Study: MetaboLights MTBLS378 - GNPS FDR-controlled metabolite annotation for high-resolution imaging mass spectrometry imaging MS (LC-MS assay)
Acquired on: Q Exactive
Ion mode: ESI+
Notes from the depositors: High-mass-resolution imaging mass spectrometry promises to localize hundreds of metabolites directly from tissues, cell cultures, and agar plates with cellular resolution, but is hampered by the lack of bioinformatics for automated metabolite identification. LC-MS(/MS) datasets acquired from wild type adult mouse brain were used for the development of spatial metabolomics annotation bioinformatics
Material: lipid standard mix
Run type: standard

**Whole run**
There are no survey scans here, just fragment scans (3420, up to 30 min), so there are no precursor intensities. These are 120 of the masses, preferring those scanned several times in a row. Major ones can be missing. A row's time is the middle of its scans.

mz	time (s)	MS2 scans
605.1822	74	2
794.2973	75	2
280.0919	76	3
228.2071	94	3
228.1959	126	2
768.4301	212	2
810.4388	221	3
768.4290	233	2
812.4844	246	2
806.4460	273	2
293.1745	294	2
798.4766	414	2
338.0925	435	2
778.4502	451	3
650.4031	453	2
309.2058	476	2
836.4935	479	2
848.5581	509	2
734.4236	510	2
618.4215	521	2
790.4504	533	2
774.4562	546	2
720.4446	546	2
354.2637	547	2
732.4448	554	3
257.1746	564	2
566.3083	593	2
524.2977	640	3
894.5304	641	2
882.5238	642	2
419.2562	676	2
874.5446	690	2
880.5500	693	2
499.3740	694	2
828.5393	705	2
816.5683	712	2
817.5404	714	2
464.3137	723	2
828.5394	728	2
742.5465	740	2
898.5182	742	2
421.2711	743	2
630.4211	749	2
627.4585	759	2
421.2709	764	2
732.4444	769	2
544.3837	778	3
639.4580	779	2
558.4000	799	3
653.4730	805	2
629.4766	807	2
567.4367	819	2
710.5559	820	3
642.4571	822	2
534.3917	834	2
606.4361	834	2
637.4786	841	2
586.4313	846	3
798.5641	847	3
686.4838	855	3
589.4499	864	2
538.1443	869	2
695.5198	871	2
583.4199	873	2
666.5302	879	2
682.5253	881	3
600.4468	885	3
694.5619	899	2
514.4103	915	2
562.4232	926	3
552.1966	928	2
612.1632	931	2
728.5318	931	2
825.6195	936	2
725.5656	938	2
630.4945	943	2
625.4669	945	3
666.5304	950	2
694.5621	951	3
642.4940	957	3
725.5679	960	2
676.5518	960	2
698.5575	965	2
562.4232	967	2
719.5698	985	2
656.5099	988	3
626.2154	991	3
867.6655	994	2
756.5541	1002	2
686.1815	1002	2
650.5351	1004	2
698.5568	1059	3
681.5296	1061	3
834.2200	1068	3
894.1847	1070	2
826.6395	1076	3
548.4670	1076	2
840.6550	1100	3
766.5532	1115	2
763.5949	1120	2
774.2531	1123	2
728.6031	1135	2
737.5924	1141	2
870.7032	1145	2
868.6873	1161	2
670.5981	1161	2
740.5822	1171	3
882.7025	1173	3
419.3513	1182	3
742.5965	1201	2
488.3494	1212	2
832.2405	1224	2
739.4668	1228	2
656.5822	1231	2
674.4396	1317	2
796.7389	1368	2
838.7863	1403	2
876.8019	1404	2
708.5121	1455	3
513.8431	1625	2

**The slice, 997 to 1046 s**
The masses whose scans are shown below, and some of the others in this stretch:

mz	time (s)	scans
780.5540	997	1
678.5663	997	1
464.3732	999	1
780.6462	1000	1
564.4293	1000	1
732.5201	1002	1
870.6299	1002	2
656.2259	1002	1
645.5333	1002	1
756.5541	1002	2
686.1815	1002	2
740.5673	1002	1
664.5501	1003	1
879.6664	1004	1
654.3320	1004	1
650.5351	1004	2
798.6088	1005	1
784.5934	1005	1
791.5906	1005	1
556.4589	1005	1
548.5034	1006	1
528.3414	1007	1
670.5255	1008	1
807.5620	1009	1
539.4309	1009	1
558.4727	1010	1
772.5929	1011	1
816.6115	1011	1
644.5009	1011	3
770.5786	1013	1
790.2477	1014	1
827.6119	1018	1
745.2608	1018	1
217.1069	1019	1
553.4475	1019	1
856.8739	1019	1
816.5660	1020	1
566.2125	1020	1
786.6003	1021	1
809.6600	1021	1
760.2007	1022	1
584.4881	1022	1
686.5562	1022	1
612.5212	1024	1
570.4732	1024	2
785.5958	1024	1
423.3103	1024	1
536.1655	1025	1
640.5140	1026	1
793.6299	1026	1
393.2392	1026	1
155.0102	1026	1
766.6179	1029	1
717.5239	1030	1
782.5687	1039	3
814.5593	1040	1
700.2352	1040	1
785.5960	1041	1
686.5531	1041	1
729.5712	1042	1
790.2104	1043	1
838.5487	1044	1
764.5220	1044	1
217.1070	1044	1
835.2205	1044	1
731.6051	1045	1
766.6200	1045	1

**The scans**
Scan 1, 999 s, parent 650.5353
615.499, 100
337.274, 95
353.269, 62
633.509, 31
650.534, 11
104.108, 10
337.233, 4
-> Assigned ions: 615.499 C39H67O5+, 353.269 C21H37O4+, 337.274 C21H37O3+. Ion formula probably C39H72NO6+.

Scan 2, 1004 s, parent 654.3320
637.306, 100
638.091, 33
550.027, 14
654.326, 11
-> Ion formula probably C33H54NO8P2+. This scan alone may not settle the call. Estimated probability 0.66.
Structure candidates for C33H50O8P2 [M+NH4]+, most likely first: 0.39 CC(C)(C)c1ccc(OP2(=O)OCC3(CO2)COP(=O)(Oc2ccc(C(C)(C)C)cc2C(C)(C)C)OC3)c(C(C)(C)C)c1; 0.61 not listed

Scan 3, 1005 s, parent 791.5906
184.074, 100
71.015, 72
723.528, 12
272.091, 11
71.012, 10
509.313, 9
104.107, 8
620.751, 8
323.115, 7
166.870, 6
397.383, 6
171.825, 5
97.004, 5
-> Losses from the precursor: C5H8 to 723.528. By mass alone: 104.107 C5H14NO+. No formula scored well. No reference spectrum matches.

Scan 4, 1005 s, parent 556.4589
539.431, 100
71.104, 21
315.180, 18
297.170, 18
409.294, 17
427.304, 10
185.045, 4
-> Losses from the precursor: NH3 to 539.431. Ion C32H62NO6+, likely [M+NH4]+ of C32H58O6; structure open. This scan alone may not settle the call. Estimated probability 0.89.

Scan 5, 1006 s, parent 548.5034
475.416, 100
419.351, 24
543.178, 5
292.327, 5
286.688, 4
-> Tentatively Irganox 1076, CCCCCCCCCCCCCCCCCCOC(=O)CCc1cc(C(C)(C)C)c(O)c(C(C)(C)C)c1 or a related isomer (C35H62O3, [M+NH4]+). This scan alone may not settle the call. Estimated probability 0.59.
Structure candidates for C35H62O3 [M+NH4]+, most likely first: 0.46 Irganox 1076, CCCCCCCCCCCCCCCCCCOC(=O)CCc1cc(C(C)(C)C)c(O)c(C(C)(C)C)c1; 0.03 octadecyl 3-(2,3-ditert-butyl-4-hydroxyphenyl)propanoate, CCCCCCCCCCCCCCCCCCOC(=O)CCc1ccc(O)c(C(C)(C)C)c1C(C)(C)C; 0.51 not listed

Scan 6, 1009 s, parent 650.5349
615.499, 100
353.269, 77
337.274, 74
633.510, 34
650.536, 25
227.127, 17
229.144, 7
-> Ion formula probably C39H72NO6+.

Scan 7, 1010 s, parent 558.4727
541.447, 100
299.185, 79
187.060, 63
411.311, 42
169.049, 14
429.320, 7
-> Ion formula probably C32H64NO6+. This scan alone may not settle the call. Estimated probability 0.62.

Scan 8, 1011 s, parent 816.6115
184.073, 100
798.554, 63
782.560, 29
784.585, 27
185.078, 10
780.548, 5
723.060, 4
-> Losses from the precursor: CH4O to 784.585. Ion formula probably C45H87NO9P+. This scan alone may not settle the call. Estimated probability 0.76.

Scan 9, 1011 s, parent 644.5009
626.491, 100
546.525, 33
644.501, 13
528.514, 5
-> Probably CerP 36:2;O2, C36H70NO6P, as [M+H]+. This scan alone may not settle the call. Estimated probability 0.74.

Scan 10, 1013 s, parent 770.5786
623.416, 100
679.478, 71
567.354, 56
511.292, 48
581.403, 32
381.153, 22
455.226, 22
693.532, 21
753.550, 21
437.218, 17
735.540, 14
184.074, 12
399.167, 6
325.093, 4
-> Losses from the precursor: NH3 to 753.550, H2O + NH3 to 735.540. No formula scored well. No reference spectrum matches.

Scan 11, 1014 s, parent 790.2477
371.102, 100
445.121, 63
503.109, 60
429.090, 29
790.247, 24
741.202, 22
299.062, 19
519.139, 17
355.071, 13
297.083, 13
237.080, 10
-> Likely siloxane background ion. Estimated probability 0.95.

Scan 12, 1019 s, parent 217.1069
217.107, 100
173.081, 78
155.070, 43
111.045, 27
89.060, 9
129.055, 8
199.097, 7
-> Fragments: 173.081 C8H13O4+, 155.070 C8H11O3+. Tentatively Lactone G (AA-DEG), O=C1CCCCC(=O)OCCOCCO1 or a related isomer (C10H16O5, [M+H]+). Estimated probability 0.64.
Structure candidates, most likely first: 0.32 Lactone G (AA-DEG), O=C1CCCCC(=O)OCCOCCO1 as [M+H]+; 0.07 bis(2-hydroxyethyl) hexanedioate, O=C(CCCCC(=O)OCCO)OCCO as [M+H-H2O]+; 0.06 6-[2-(2-hydroxyethoxy)ethoxy]-6-oxohexanoic acid, O=C(O)CCCCC(=O)OCCOCCO as [M+H-H2O]+; 0.55 not listed

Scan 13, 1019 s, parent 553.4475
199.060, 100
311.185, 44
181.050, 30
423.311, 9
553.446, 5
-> Peaks explained: 423.311 C25H43O5+, 311.185 C17H27O5+, 199.060 C9H11O5+, 181.050 C9H9O4+. Ion C33H61O6+, likely [M+H]+ of C33H60O6; structure open. Estimated probability 0.75.
Structure candidates for C33H60O6 [M+H]+, most likely first: 0.18 tris(2-ethylhexyl) cyclohexane-1,2,4-tricarboxylate, CCCCC(CC)COC(=O)C1CCC(C(=O)OCC(CC)CCCC)C(C(=O)OCC(CC)CCCC)C1; 0.06 tris(2-ethylhexyl) cyclohexane-1,2,3-tricarboxylate, CCCCC(CC)COC(=O)C1CCCC(C(=O)OCC(CC)CCCC)C1C(=O)OCC(CC)CCCC; 0.04 trioctyl cyclohexane-1,3,5-tricarboxylate, CCCCCCCCOC(=O)C1CC(C(=O)OCCCCCCCC)CC(C(=O)OCCCCCCCC)C1; 0.04 tris(2-ethylhexyl) cyclohexane-1,3,5-tricarboxylate, CCCCC(CC)COC(=O)C1CC(C(=O)OCC(CC)CCCC)CC(C(=O)OCC(CC)CCCC)C1; 0.03 tris(6-methylheptyl) cyclohexane-1,3,5-tricarboxylate, CC(C)CCCCCOC(=O)C1CC(C(=O)OCCCCCC(C)C)CC(C(=O)OCCCCCC(C)C)C1; 0.65 not listed

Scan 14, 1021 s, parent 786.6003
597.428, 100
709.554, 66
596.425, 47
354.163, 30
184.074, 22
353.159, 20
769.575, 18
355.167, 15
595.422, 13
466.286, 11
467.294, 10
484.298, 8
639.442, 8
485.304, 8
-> Ion formula probably C44H85NO8P+. This scan alone may not settle the call. Estimated probability 0.75.

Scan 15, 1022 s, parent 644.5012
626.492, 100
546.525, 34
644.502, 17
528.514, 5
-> Probably CerP 36:2;O2, C36H70NO6P, as [M+H]+. This scan alone may not settle the call. Estimated probability 0.73.

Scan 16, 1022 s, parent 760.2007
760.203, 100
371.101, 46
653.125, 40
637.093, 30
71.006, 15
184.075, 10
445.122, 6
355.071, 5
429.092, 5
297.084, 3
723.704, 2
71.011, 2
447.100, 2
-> Likely siloxane background ion. This scan alone may not settle the call. Estimated probability 0.88.

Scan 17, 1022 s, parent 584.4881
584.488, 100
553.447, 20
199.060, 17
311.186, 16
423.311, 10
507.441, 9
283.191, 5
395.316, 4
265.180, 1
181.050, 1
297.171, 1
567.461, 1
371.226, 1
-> Tentative formulas, best first: C32H67NNaO6+, score 0.09. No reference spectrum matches.

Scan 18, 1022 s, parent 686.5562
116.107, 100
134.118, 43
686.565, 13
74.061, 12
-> By mass alone: 134.118 C6H16NO2+, 116.107 C6H14NO+, 74.061 C3H8NO+. No formula scored well. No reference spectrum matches.

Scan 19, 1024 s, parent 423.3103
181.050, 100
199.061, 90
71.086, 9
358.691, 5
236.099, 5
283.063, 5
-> Tentative formulas, best first: C23H44NaO5+, score 0.09. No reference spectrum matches.

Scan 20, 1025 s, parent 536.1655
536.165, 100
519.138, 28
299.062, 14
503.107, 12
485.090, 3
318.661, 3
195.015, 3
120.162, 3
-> Likely siloxane background ion. This scan alone may not settle the call. Estimated probability 0.92.

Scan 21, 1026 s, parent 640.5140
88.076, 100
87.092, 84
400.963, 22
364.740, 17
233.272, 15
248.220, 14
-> By mass alone: 88.076 C4H10NO+, 87.092 C4H11N2+. No formula scored well. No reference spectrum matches.

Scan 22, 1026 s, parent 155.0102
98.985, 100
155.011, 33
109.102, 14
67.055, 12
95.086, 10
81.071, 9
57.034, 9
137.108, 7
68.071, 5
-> Fragment formulas: 98.985 H4O4P+, 57.034 C3H5O+. Ion formula C3H8O5P+; adduct and structure open. Estimated probability 0.99.

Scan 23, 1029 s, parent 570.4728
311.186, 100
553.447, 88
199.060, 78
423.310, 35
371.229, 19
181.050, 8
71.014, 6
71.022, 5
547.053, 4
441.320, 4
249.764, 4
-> Elutes with scan 13, and the two masses fit one molecule, C33H60O6, as [M+H]+ there and [M+NH4]+ here. Without that clue: Tentative formulas, best first: C31H65NNaO6+, score 0.19. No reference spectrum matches.

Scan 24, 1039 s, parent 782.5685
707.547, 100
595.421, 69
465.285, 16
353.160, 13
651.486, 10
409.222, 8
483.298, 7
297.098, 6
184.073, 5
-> Ion formula probably C42H82NNaO8P+. Another ion of the same compound would help confirm this.

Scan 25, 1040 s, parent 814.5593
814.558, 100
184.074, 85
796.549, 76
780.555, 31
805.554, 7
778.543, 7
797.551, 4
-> Ion formula probably C44H81NO10P+. Estimated probability 0.83.

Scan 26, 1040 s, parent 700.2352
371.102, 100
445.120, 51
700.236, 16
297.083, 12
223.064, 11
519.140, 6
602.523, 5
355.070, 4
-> Likely siloxane background ion. Estimated probability 0.95.

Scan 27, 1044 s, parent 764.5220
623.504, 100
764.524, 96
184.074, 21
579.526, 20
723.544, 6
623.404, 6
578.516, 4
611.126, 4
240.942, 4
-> Ion formula C43H75NO8P+; adduct and structure open. Estimated probability 1.00. Class: Glycerophospholipids.

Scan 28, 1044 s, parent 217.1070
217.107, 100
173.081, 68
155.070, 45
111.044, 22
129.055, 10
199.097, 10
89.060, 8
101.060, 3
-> Losses from the precursor: H2O to 199.097. Assigned product ions: 173.081 C8H13O4+, 155.070 C8H11O3+, 111.044 C6H7O2+. [M+H]+ of C10H16O5; best candidate, uncertain: Lactone G (AA-DEG), O=C1CCCCC(=O)OCCOCCO1. Estimated probability 0.62.
Structure candidates for C10H16O5 [M+H]+, most likely first: 0.62 Lactone G (AA-DEG), O=C1CCCCC(=O)OCCOCCO1; 0.38 not listed

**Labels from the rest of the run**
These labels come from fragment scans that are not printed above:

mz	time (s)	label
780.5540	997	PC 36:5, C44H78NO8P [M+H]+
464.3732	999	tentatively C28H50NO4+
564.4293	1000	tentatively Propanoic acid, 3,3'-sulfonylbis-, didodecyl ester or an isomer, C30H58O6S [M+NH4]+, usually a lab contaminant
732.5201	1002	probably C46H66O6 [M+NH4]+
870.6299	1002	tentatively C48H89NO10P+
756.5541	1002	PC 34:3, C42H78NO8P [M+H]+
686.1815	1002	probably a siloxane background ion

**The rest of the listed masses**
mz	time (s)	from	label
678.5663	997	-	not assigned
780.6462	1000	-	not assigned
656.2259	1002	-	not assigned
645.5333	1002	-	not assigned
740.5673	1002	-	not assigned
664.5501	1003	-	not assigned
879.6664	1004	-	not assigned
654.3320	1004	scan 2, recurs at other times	tentatively C33H54NO8P2+ (perhaps background, or a peak's tail)
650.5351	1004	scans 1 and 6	tentatively C39H72NO6+
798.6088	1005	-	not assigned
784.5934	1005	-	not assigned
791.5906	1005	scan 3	not assigned
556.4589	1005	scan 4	probably C32H58O6 [M+NH4]+
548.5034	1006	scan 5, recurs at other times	tentatively Irganox 1076 or an isomer, C35H62O3 [M+NH4]+, usually a lab contaminant (perhaps background, or a peak's tail)
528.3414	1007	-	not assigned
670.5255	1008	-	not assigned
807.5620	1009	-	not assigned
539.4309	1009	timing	probably [M+H]+ of the molecule that gives 556.4589 (C32H58O6)
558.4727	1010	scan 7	tentatively C32H64NO6+
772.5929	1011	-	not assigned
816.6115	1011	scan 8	tentatively C45H87NO9P+
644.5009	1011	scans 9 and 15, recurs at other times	likely CerP 36:2;O2, C36H70NO6P [M+H]+ (perhaps background, or a peak's tail)
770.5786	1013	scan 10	not assigned
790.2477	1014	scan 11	probably a siloxane background ion
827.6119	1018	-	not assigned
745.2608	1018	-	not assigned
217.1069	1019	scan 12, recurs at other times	tentatively Lactone G (AA-DEG) or an isomer, C10H16O5 [M+H]+, usually a lab contaminant (perhaps background, or a peak's tail)
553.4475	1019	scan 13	probably C33H60O6 [M+H]+
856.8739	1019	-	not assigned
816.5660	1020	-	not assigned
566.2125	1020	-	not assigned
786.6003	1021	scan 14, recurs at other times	tentatively C44H85NO8P+ (perhaps background, or a peak's tail)
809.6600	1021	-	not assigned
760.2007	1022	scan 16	probably a siloxane background ion
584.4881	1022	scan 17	not assigned
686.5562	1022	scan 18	not assigned
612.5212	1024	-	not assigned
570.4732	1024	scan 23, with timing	probably [M+NH4]+ of the molecule that gives 553.4475 (C33H60O6)
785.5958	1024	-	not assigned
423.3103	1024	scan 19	not assigned
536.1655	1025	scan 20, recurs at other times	probably a siloxane background ion (perhaps background, or a peak's tail)
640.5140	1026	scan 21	not assigned
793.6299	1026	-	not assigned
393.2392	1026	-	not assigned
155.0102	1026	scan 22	C3H8O5P+
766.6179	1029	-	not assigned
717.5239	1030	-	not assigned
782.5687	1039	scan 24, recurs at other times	tentatively C42H82NNaO8P+ (perhaps background, or a peak's tail)
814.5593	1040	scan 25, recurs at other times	tentatively C44H81NO10P+ (perhaps background, or a peak's tail)
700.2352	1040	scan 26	probably a siloxane background ion
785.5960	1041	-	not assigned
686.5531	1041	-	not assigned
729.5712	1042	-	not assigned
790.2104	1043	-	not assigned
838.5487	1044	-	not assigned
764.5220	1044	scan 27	C43H75NO8P+
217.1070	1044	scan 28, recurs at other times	tentatively Lactone G (AA-DEG), C10H16O5 [M+H]+, usually a lab contaminant (perhaps background, or a peak's tail)
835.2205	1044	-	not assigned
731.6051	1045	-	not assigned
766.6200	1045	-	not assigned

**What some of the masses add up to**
- At 1005 s, 2 masses probably come from one molecule, C32H58O6: 556.4589 [M+NH4]+ and 539.4309 [M+H]+.
- At 1019 s, 2 masses probably come from one molecule, C33H60O6: 553.4475 [M+H]+ and 570.4732 [M+NH4]+.